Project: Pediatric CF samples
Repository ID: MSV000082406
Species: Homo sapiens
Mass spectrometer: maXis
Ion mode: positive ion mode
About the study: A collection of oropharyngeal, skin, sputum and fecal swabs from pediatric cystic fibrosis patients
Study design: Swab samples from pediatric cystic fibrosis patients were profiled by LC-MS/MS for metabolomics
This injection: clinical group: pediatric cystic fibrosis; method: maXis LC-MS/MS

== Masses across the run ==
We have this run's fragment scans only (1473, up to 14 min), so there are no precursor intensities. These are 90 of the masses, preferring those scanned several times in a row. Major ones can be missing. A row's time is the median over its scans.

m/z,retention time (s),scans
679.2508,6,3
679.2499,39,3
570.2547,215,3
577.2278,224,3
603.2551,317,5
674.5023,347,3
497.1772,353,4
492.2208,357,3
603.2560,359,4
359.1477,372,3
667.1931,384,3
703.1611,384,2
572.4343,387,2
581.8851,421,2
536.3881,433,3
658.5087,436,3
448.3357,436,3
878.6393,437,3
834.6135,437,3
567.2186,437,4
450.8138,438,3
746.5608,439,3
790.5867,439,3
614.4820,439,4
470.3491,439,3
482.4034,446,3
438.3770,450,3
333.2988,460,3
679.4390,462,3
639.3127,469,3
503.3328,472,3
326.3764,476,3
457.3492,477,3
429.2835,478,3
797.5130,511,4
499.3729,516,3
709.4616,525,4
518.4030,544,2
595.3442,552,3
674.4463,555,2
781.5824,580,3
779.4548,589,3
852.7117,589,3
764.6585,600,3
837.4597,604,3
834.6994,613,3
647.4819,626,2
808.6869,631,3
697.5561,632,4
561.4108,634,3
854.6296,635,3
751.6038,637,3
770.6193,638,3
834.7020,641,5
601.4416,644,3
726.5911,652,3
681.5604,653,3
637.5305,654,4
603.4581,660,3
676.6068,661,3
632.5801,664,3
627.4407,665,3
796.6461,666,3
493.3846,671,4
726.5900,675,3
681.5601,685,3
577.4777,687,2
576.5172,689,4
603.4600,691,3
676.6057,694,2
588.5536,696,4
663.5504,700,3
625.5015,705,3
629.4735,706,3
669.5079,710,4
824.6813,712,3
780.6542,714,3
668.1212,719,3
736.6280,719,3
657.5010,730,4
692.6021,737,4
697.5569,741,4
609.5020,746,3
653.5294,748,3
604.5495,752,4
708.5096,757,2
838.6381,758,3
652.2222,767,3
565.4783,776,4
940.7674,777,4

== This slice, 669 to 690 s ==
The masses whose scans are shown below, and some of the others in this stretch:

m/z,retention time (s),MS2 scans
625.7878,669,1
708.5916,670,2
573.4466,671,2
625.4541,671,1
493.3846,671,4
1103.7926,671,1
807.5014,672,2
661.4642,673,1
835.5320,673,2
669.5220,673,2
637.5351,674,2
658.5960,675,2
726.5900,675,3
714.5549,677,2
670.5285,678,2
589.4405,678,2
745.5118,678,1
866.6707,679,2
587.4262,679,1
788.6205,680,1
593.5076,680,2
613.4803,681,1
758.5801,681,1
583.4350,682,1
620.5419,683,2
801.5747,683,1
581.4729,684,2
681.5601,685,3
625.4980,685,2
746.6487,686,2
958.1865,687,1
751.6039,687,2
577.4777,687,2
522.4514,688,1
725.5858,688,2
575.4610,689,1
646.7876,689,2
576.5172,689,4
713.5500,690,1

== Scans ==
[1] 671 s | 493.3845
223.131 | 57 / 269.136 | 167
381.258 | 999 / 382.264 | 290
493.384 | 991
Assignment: Ion C28H54NaO5+, likely [M+Na]+ of C28H54O5; structure open. Confidence 0.82.
Assigned peaks:
  493.384 C28H54NaO5+ (precursor)
  381.258 C20H38NaO5+
  223.131 C11H20NaO3+
Structure candidates for C28H54O5 [M+Na]+, most likely first:
  2-ethylhexyl 6-[6-(2-ethylhexoxy)-6-oxohexoxy]hexanoate, CCCCC(CC)COC(=O)CCCCCOCCCCCC(=O)OCC(CC)CCCC 21%
  CCCCC(CC)COC(=O)CC(OCC(CC)CCCC)C(=O)OCC(CC)CCCC (in silico) 3%
  something else 76%

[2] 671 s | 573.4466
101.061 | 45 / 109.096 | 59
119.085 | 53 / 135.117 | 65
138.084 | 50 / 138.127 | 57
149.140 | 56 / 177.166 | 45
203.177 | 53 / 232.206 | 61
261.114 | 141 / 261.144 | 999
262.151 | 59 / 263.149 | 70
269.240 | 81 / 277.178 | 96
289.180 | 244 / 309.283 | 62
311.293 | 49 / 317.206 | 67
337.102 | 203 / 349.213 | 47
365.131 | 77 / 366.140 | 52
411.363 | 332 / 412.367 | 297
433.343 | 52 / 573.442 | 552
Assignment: Low-mass fragments fit 149.140 C5H17N4O+, 138.127 C9H16N+, 135.117 C10H15+, 119.085 C9H11+. Formula candidates: C31H61N2O7+ 0.10.

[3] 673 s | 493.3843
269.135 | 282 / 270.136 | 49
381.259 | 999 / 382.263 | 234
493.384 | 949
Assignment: Ion C28H54NaO5+, likely [M+Na]+ of C28H54O5; structure open. Confidence 0.84.
Assigned peaks:
  493.384 C28H54NaO5+ (precursor)
  381.259 C20H38NaO5+
  269.135 C12H22NaO5+
Structure candidates for C28H54O5 [M+Na]+, most likely first:
  2-ethylhexyl 6-[6-(2-ethylhexoxy)-6-oxohexoxy]hexanoate, CCCCC(CC)COC(=O)CCCCCOCCCCCC(=O)OCC(CC)CCCC 21%
  CCCCC(CC)COC(=O)CC(OCC(CC)CCCC)C(=O)OCC(CC)CCCC (in silico) 3%
  something else 76%

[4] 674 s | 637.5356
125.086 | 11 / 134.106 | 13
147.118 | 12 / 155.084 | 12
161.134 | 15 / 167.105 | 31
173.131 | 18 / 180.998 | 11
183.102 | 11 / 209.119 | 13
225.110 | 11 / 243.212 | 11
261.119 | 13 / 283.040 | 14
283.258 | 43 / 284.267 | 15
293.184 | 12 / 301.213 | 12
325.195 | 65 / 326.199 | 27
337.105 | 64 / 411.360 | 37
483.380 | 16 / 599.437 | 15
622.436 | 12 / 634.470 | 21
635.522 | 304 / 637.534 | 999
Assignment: Best ion formula, uncertain: C39H73O6+. This scan alone may not settle the call.

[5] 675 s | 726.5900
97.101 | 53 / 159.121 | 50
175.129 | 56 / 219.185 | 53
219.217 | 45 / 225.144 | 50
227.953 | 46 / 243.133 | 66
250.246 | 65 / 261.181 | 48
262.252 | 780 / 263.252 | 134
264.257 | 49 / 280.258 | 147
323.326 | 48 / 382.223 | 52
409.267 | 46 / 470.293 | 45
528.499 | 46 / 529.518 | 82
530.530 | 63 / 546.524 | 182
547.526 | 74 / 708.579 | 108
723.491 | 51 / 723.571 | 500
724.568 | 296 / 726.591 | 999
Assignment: Probably HexCer 36:2;O2, C42H79NO8, as [M+H]+. This scan alone may not settle the call. Confidence 0.77.
Assigned peaks:
  726.591 C42H80NO8+ (precursor)
  708.579 C42H78NO7+ (loss of H2O)
  546.524 C36H68NO2+
  530.530 C36H68NO+
  529.518 C33H69O4+
  528.499 C32H66NO4+
  382.223 C20H32NO6+
  262.252 C18H32N+
  97.101 C7H13+

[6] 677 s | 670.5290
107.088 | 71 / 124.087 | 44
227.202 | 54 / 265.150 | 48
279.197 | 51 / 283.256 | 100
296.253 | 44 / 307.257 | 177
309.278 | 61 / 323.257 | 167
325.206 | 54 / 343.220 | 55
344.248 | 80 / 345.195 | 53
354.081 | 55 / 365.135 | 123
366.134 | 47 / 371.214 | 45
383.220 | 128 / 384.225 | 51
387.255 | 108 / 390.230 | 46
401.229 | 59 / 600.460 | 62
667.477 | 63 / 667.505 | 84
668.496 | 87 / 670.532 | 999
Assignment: Unknown.

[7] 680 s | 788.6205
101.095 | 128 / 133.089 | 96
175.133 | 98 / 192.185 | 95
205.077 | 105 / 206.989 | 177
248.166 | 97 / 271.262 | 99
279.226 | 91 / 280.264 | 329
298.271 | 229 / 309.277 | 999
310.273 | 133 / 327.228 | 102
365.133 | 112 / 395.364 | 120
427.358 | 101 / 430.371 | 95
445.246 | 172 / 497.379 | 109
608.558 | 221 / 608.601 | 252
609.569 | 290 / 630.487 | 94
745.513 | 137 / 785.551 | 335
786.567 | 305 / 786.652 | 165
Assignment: Best ion formula, uncertain: C44H86NO10+.

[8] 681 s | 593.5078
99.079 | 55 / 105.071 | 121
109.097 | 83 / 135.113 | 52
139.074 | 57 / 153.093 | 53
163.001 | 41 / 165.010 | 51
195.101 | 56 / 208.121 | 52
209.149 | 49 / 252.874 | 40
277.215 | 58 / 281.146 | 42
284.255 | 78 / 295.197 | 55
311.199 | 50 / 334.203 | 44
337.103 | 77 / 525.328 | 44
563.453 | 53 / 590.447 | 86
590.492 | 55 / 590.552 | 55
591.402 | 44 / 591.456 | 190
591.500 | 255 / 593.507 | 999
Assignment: Best ion formula, uncertain: C35H70NaO5+. This ion alone may not settle the call.

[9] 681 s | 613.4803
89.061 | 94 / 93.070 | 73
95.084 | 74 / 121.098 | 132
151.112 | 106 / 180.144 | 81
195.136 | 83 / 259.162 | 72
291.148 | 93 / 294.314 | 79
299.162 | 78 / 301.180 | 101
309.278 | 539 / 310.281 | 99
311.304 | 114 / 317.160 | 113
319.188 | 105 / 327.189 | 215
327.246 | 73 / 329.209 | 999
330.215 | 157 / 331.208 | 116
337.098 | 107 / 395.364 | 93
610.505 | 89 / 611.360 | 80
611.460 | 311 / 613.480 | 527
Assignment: Low-mass fragments fit 151.112 C10H15O+, 95.084 C7H11+, 93.070 C7H9+.

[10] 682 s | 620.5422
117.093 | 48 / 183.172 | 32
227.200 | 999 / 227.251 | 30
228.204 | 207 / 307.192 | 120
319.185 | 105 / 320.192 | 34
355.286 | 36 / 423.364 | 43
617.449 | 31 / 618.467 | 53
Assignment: Tentatively CCCCCCCCCCCCCOCCOCCOCCOCCOCCOC(=O)CCCCCCCCCCC or a related isomer (C35H70O7, [M+NH4]+). Confidence 0.55.
Assigned peaks:
  227.200 C14H27O2+

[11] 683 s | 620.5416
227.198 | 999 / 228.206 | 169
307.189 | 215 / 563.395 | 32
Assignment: Best ion formula, uncertain: C35H74NO7+.

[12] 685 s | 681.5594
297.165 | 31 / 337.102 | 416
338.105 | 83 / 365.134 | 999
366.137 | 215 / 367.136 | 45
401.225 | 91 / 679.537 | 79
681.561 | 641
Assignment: Likely inorganic or metal-containing ion. This scan alone may not settle the call. Confidence 0.52.

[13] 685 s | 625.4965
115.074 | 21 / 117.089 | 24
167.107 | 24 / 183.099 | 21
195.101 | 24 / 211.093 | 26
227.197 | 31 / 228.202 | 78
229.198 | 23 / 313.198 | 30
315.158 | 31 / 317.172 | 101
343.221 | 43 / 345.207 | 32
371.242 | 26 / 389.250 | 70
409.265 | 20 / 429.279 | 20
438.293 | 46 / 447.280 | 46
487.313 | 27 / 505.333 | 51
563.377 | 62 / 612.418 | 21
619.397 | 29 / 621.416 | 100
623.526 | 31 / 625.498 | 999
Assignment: Appears at about the same time as scan 10, and the two masses fit one molecule, C35H70O7, as [M+NH4]+ there and [M+Na]+ here. The ion is then C35H70NaO7+.

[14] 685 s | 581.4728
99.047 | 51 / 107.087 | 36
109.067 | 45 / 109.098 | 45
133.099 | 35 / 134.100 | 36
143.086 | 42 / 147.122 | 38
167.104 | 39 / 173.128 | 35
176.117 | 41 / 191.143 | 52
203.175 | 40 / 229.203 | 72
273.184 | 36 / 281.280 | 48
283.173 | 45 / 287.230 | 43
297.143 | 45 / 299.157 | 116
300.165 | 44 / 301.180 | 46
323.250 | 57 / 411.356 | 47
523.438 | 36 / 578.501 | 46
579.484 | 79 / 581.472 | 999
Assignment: Composition C33H66NaO6+; not identified further. This ion alone may not settle the call.

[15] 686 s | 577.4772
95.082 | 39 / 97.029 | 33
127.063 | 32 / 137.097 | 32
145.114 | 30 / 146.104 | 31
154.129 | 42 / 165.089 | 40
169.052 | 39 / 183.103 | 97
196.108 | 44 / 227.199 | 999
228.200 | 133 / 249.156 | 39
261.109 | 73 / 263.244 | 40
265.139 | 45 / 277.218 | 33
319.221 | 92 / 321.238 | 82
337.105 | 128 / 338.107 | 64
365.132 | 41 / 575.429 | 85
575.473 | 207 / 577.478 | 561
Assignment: Best ion formula, uncertain: C36H65O5+. This scan alone may not settle the call. Confidence 0.60.
Assigned peaks:
  577.478 C36H65O5+ (precursor)
  227.199 C14H27O2+

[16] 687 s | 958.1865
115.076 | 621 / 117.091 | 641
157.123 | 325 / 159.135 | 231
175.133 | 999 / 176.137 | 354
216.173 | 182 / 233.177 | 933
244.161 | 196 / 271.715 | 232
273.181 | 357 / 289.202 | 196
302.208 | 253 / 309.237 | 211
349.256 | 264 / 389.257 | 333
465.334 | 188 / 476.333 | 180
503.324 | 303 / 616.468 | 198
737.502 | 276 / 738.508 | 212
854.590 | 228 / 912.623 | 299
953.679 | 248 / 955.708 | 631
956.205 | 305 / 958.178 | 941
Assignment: Low-mass fragments fit 157.123 C9H17O2+, 117.091 C6H13O2+.

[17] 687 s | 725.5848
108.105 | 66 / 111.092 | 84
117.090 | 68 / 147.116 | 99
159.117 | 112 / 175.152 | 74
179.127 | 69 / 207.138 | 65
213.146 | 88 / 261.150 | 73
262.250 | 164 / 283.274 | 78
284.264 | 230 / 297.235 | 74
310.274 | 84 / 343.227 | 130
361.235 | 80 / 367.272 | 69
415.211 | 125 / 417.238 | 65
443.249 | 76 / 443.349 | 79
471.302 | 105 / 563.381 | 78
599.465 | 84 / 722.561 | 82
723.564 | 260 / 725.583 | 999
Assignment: Low-mass fragments fit 159.117 C12H15+, 147.116 C11H15+, 111.092 C6H11N2+.

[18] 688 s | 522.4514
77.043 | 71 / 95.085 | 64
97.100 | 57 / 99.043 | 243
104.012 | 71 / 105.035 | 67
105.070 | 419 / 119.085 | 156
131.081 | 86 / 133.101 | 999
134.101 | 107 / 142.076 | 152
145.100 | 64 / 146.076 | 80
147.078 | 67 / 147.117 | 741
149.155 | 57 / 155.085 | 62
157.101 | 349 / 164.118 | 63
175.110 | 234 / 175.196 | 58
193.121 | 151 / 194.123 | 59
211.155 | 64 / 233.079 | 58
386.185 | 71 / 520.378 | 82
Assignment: Ion C32H60NO4+, likely [M+NH4]+ of C32H56O4; structure open. Confidence 0.73.
Assigned peaks:
  193.121 C12H17O2+
  157.101 C12H13+
  155.085 C12H11+
  147.117 C11H15+
  133.101 C10H13+
  119.085 C9H11+
  105.070 C8H9+
  99.043 C5H7O2+
  95.085 C7H11+

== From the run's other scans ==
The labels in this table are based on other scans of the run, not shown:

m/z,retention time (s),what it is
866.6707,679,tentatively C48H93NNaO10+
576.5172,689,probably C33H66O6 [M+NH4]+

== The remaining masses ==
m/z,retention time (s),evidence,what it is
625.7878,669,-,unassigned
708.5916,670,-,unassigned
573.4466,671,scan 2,unassigned
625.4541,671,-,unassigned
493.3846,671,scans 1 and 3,probably C28H54O5 [M+Na]+
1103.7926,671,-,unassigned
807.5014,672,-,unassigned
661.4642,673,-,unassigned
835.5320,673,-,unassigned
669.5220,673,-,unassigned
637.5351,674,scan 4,tentatively C39H73O6+
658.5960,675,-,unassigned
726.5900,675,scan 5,"likely HexCer 36:2;O2, C42H79NO8 [M+H]+"
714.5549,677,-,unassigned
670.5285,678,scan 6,unassigned
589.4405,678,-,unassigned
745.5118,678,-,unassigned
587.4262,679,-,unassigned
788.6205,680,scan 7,tentatively C44H86NO10+
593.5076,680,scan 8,tentatively C35H70NaO5+
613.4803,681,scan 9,unassigned
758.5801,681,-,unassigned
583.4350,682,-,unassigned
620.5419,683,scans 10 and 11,"tentatively CCCCCCCCCCCCCOCCOCCOCCOCCOCCOC(=O)CCCCCCCCCCC or an isomer, C35H70O7 [M+NH4]+, usually a lab contaminant"
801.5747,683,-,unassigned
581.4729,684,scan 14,probably C33H66NaO6+
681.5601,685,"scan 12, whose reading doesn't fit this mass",unassigned
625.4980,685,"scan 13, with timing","probably [M+Na]+ of the molecule that gives 620.5419 (C35H70O7), usually a lab contaminant"
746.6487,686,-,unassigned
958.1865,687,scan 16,unassigned
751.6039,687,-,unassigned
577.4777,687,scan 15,tentatively C36H65O5+
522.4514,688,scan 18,probably C32H56O4 [M+NH4]+
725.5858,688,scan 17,unassigned
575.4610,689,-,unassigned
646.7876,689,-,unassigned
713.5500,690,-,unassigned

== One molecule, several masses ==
- At 683 s, 2 masses probably come from one molecule, tentatively CCCCCCCCCCCCCOCCOCCOCCOCCOCCOC(=O)CCCCCCCCCCC or an isomer (C35H70O7), usually a lab contaminant: 620.5419 [M+NH4]+ and 625.4980 [M+Na]+.